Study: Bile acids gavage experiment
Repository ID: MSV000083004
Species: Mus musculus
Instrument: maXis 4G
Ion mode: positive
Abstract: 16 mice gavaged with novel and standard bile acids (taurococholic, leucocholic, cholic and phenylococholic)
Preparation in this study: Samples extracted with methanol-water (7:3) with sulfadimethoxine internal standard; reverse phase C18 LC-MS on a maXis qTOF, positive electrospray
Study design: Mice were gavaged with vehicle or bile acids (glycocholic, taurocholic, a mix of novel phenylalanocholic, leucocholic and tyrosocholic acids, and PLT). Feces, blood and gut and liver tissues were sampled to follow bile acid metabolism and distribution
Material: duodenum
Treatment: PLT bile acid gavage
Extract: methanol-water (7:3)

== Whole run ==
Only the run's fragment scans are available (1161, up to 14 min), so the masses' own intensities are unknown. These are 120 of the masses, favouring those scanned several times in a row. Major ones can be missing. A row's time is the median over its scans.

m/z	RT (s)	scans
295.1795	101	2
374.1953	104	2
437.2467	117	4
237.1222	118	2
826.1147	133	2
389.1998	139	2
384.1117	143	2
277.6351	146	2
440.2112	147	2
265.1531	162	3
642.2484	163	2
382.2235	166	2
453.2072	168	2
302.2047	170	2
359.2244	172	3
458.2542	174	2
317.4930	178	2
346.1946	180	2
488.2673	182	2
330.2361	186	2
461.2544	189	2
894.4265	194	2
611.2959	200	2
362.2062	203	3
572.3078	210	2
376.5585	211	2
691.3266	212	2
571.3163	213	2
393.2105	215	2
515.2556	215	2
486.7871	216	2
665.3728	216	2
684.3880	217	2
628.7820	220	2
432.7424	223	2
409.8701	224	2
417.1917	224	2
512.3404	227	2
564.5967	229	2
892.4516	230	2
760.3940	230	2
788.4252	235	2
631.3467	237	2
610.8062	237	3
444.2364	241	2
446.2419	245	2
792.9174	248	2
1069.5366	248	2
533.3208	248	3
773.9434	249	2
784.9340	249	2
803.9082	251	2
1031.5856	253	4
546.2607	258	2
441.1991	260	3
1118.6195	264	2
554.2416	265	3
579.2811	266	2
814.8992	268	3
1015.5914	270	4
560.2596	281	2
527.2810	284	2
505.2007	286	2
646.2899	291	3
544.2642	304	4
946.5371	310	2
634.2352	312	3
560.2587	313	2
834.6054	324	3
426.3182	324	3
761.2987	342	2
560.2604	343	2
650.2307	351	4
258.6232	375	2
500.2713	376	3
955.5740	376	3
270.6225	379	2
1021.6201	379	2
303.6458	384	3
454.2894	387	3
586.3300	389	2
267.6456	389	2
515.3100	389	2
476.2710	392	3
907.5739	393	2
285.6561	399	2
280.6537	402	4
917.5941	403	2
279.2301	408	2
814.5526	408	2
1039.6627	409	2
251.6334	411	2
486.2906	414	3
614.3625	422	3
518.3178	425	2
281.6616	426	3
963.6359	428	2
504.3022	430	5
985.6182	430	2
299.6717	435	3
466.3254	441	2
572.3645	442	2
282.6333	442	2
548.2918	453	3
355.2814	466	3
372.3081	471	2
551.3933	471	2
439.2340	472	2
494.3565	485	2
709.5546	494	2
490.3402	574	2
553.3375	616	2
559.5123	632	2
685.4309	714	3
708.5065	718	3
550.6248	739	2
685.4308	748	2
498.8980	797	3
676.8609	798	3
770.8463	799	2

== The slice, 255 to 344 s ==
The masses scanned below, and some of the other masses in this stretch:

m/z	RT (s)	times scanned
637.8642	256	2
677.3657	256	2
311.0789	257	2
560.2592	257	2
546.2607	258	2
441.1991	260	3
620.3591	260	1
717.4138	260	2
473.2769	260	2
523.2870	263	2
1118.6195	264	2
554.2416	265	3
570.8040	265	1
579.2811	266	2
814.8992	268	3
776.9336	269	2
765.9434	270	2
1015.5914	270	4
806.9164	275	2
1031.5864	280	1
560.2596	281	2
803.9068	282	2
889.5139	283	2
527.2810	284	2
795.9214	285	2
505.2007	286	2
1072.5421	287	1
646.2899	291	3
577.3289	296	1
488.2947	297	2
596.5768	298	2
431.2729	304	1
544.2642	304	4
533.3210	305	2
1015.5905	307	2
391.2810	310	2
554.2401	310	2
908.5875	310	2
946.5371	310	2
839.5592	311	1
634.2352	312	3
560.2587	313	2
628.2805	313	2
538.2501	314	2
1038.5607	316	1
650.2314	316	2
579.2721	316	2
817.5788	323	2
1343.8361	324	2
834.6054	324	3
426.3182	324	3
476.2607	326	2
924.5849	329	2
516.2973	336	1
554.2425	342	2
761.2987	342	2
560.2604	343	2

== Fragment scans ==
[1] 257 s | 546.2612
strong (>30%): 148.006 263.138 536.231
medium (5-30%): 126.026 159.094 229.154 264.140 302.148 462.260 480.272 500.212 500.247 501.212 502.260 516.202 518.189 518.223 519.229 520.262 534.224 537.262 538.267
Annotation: Unassigned.

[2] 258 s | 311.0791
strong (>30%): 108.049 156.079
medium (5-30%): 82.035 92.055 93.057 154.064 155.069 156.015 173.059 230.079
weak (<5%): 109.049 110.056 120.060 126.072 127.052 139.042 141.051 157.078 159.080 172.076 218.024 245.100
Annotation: [M+H]+ of C12H14N4O4S, probably Sulfadimethoxine, COc1cc(NS(=O)(=O)c2ccc(N)cc2)nc(OC)n1. Estimated probability 0.77. Class: Benzene and substituted derivatives.
Chance of each structure for C12H14N4O4S [M+H]+:
  Sulfadimethoxine, COc1cc(NS(=O)(=O)c2ccc(N)cc2)nc(OC)n1: 0.77
  Sulfadoxine, COc1ncnc(NS(=O)(=O)c2ccc(N)cc2)c1OC: 0.08
  sulphamoprine, COc1cc(OC)nc(NS(=O)(=O)c2ccc(N)cc2)n1: 0.07
  other: 0.08
Assigned peaks:
  108.049 = C3H10NOS+
  120.060 = C3H10N3S+
  218.024 = C6H8N3O4S+ (*S(=O)(=O)Nc1cc(OC)nc(OC)n1)

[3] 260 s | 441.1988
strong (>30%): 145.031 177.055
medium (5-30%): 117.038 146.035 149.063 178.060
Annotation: [M+H]+ of C24H28N2O6, probably Diferuloyl putrescine, COc1cc(C=CC(=O)NCCCCNC(=O)C=Cc2ccc(O)c(OC)c2)ccc1O. Estimated probability 0.78. Class: Cinnamic acids and derivatives. This scan alone may not settle the call.
Chance of each structure for C24H28N2O6 [M+H]+:
  Diferuloyl putrescine, COc1cc(C=CC(=O)NCCCCNC(=O)C=Cc2ccc(O)c(OC)c2)ccc1O: 0.78
  other: 0.22
Assigned peaks:
  177.055 = C10H9O3+ feruloyl acylium

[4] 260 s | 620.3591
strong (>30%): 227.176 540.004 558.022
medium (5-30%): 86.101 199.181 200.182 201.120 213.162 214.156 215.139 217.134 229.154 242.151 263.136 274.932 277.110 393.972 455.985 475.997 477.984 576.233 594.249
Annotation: Ion formula probably C31H50N5O8+. This scan alone may not settle the call. Much of the strong signal is not assigned to this ion.

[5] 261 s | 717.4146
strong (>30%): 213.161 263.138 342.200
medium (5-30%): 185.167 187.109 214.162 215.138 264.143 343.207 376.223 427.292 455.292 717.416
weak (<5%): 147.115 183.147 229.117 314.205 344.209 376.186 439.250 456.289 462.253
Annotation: C36H57N6O9+; most likely C36H56N6O9 as [M+H]+. No structure assigned. Estimated probability 0.87.
Assigned peaks:
  187.109 = C8H15N2O3+
  263.138 = C14H19N2O3+
  376.223 = C20H30N3O4+
  455.292 = C27H39N2O4+
  717.416 = C36H57N6O9+ (precursor)

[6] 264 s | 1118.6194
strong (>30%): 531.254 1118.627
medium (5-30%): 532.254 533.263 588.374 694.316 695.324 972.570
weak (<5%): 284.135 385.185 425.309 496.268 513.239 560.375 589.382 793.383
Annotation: Ion formula probably C56H84N11O13+. Much of the strong signal is not assigned to this ion.

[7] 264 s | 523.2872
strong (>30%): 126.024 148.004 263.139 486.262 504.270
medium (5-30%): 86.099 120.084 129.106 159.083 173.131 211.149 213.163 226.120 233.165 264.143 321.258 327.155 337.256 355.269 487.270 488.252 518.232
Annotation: Neutral losses: H2O + NH3 to 488.252, 2 H2O to 487.270.

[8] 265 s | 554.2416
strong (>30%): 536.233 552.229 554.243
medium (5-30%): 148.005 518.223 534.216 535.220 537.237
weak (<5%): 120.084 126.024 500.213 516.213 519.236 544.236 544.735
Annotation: Candidate ion formulas, none certain: C27H42NO7P2+ 0.85. If right, neutral C27H41NO7P2, [M+H]+. If C27H42NO7P2+: assigned product ions: 536.233 C27H40NO6P2+, 518.223 C27H38NO5P2+. Neutral losses: 2 H2O to 518.223.

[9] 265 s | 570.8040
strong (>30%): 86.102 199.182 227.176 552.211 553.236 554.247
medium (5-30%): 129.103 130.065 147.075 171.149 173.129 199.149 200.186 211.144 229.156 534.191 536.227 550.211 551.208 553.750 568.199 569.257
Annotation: By mass alone: 171.149 C9H19N2O+, 130.065 C9H8N+.

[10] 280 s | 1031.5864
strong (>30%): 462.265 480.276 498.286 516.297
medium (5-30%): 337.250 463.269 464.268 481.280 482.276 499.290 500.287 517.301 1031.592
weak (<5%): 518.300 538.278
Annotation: Composition C52H91N2O14S2+; not identified further. Estimated probability 1.00. Class: Steroids and steroid derivatives.

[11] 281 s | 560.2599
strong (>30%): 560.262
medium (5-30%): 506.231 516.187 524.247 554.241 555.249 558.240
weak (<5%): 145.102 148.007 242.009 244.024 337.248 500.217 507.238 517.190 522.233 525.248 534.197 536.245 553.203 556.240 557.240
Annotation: Neutral losses: 3 H2O to 506.231. By mass alone: 145.102 C11H13+.

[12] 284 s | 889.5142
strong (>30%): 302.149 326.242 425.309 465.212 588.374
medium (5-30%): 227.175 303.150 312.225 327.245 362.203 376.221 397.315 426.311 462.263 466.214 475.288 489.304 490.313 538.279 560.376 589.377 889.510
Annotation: Tentatively CC(C)CC(N)C(=O)NC(CC(C)C)C(=O)NC(C(=O)NC(C(=O)NC(Cc1ccc(O)cc1)C(=O)N1CCCC1C(=O)NC(Cc1c[nH]c2ccccc12)C(=O)O)C(C)C)C(C)C or a related isomer (C47H68N8O9, [M+H]+). Estimated probability 0.66. Class: Polypeptides.
Assigned peaks:
  227.175 = C12H23N2O2+
  302.149 = C16H20N3O3+
  312.225 = C11H30N5O5+
  362.203 = C14H28N5O6+
  889.510 = C47H69N8O9+ (precursor)

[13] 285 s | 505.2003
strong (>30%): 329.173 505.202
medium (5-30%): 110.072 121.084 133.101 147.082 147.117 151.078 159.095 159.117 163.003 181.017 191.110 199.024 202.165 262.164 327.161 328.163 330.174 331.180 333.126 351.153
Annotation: C24H34NaO10+; most likely C24H34O10 as [M+Na]+. No structure assigned. This scan alone may not settle the call. Estimated probability 0.87.
Assigned peaks:
  133.101 = C10H13+
  147.117 = C11H15+
  159.117 = C12H15+
  199.024 = C8H7O6+
  329.173 = C18H26NaO4+
  505.202 = C24H34NaO10+ (precursor)

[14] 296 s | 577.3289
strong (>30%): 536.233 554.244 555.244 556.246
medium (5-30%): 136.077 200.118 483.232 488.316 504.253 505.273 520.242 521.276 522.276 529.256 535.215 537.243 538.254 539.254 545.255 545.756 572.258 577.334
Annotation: By mass alone: 136.077 C8H10NO+.

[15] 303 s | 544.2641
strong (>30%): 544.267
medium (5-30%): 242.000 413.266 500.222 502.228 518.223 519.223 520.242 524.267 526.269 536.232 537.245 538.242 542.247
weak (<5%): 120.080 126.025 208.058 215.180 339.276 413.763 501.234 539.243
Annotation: By mass alone: 120.080 C8H10N+.

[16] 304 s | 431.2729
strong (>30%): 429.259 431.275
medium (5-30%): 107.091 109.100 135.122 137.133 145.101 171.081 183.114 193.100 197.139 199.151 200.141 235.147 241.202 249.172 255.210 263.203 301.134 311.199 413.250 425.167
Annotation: Ion formula probably C24H40NaO5+. This scan alone may not settle the call.

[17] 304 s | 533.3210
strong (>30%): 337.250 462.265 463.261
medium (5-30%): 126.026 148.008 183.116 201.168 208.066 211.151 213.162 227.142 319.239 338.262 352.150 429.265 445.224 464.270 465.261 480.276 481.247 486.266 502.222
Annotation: C26H49N2O7S+; most likely C26H45NO7S as [M+NH4]+. No structure assigned. Estimated probability 0.93.
Chance of each structure for C26H45NO7S [M+NH4]+:
  CC(CCC(=O)NCCS(=O)(=O)O)C1CCC2C3(O)CCC4CC(O)CCC4(C)C3CC(O)C12C: 0.10
  Taurocholic acid, CC(CCC(=O)NCCS(=O)(=O)O)C1CCC2C3C(O)CC4CC(O)CCC4(C)C3CC(O)C12C: 0.07
  other: 0.83
Assigned peaks:
  201.168 = C12H25S+
  208.066 = C10H12N2OS+•
  211.151 = C13H23S+
  227.142 = C16H19O+
  319.239 = C19H31N2O2+
  338.262 = C24H34O+•
  445.224 = C22H37O7S+ (loss of C4H12N2)
  463.261 = C25H39N2O4S+
  465.261 = C21H41N2O7S+ (loss of C5H8)
  480.276 = C26H42NO5S+ (loss of 2 H2O + NH3)
  486.266 = C25H42O7S+•

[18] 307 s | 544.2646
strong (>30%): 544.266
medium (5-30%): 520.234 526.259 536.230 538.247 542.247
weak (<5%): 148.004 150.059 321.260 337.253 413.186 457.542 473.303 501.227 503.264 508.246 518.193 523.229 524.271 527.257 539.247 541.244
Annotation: Neutral losses: H2O to 526.259, 2 H2O to 508.246.

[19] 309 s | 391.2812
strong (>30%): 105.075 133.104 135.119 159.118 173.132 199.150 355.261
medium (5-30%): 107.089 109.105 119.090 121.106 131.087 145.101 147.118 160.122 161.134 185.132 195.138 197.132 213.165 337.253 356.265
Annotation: Composition C24H39O4+; not identified further. This scan alone may not settle the call.

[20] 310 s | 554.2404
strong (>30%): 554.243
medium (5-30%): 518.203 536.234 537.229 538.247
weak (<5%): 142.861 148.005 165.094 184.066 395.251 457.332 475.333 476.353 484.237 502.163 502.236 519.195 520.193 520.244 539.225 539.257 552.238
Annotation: Neutral losses: H2O to 536.234.

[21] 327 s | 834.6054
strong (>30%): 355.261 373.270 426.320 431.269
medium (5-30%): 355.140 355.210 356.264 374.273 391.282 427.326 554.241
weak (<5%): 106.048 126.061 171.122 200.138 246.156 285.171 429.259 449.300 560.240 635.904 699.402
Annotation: Ion formula probably C48H84NO10+.

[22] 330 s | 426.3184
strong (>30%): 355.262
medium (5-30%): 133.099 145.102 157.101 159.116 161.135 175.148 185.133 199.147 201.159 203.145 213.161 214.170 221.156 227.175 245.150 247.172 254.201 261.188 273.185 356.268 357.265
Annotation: Composition C24H44NO5+; not identified further. This scan alone may not settle the call.

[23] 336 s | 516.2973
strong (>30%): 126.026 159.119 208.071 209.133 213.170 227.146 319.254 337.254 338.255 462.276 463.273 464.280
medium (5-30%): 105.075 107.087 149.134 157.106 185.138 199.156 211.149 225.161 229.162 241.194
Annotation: Ion formula probably C26H46NO7S+.

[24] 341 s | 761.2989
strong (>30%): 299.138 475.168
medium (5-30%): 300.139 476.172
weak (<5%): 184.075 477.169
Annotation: Tentatively Bilirubin glucuronide, C=CC1=C(C)C(=Cc2[nH]c(Cc3[nH]c(C=C4NC(=O)C(C)=C4C=C)c(C)c3CCC(=O)O)c(CCC(=O)OC3OC(C(=O)O)C(O)C(O)C3O)c2C)NC1=O or a related isomer (C39H44N4O12, [M+H]+). Estimated probability 0.52. Class: Tetrapyrroles and derivatives.
Chance of each structure for C39H44N4O12 [M+H]+:
  Bilirubin glucuronide, C=CC1=C(C)C(=Cc2[nH]c(Cc3[nH]c(C=C4NC(=O)C(C)=C4C=C)c(C)c3CCC(=O)O)c(CCC(=O)OC3OC(C(=O)O)C(O)C(O)C3O)c2C)NC1=O: 0.23
  mono(glucosyluronic acid)bilirubin, C=CC1=C(C)C(=Cc2[nH]c(Cc3[nH]c(C=C4NC(=O)C(C)=C4C=C)c(C)c3CCC(=O)OC3OC(C(=O)O)C(O)C(O)C3O)c(CCC(=O)O)c2C)NC1=O: 0.21
  C=CC1=C(C)C(=Cc2[nH]c(Cc3[nH]c(C=C4NC(=O)C(C)=C4C=C)c(C)c3CCC(=O)O)c(CCC(=O)OC3C(O)C(O)OC(C(=O)O)C3O)c2C)NC1=O: 0.03
  C=CC1=C(C)C(=Cc2[nH]c(Cc3[nH]c(C=C4NC(=O)C(C)=C4C=C)c(C)c3CCC(=O)O)c(CCC(=O)OC3C(O)OC(C(=O)O)C(O)C3O)c2C)NC1=O: 0.03
  other: 0.50
Assigned peaks:
  184.075 = C12H10NO+
  299.138 = C17H19N2O3+
  475.168 = C18H27N4O11+

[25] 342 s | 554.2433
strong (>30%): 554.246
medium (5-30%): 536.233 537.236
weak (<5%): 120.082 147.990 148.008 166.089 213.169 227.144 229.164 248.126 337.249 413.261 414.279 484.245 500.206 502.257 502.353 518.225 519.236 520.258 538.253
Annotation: Neutral losses: H2S to 520.258, 2 H2O to 518.225. By mass alone: 120.082 C8H10N+.

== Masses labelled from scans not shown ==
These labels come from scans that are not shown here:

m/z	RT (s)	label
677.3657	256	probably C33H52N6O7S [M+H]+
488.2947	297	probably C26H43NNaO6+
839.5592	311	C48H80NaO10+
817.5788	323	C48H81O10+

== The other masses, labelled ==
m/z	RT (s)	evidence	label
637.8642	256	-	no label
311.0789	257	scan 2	likely Sulfadimethoxine, C12H14N4O4S [M+H]+, often an added standard
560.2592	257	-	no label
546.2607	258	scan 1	no label
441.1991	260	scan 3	likely Diferuloyl putrescine, C24H28N2O6 [M+H]+
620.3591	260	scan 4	tentatively C31H50N5O8+ (the spectrum may be mixed)
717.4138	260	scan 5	probably C36H56N6O9 [M+H]+
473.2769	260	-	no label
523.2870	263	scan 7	no label
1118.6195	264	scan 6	tentatively C56H84N11O13+ (the spectrum may be mixed)
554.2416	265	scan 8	no label
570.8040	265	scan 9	no label
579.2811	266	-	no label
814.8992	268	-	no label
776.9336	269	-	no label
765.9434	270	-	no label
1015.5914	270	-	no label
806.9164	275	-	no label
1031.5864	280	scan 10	C52H91N2O14S2+
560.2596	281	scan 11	no label
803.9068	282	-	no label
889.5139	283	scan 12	tentatively CC(C)CC(N)C(=O)NC(CC(C)C)C(=O)NC(C(=O)NC(C(=O)NC(Cc1ccc(O)cc1)C(=O)N1CCCC1C(=O)NC(Cc1c[nH]c2ccccc12)C(=O)O)C(C)C)C(C)C or an isomer, C47H68N8O9 [M+H]+
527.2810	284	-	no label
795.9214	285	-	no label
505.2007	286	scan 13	probably C24H34O10 [M+Na]+
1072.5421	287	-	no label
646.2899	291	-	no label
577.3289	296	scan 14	no label
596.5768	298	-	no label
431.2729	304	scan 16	tentatively C24H40NaO5+
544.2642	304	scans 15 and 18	no label
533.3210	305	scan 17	probably C26H45NO7S [M+NH4]+
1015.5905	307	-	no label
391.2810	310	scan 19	probably C24H39O4+
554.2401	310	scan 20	no label
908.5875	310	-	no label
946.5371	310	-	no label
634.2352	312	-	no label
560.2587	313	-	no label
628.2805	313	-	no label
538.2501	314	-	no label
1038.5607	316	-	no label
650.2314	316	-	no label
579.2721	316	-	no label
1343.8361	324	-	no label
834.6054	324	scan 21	tentatively C48H84NO10+
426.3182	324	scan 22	probably C24H44NO5+
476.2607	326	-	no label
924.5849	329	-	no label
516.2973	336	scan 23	tentatively C26H46NO7S+
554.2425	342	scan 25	no label
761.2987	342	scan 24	tentatively Bilirubin glucuronide or an isomer, C39H44N4O12 [M+H]+
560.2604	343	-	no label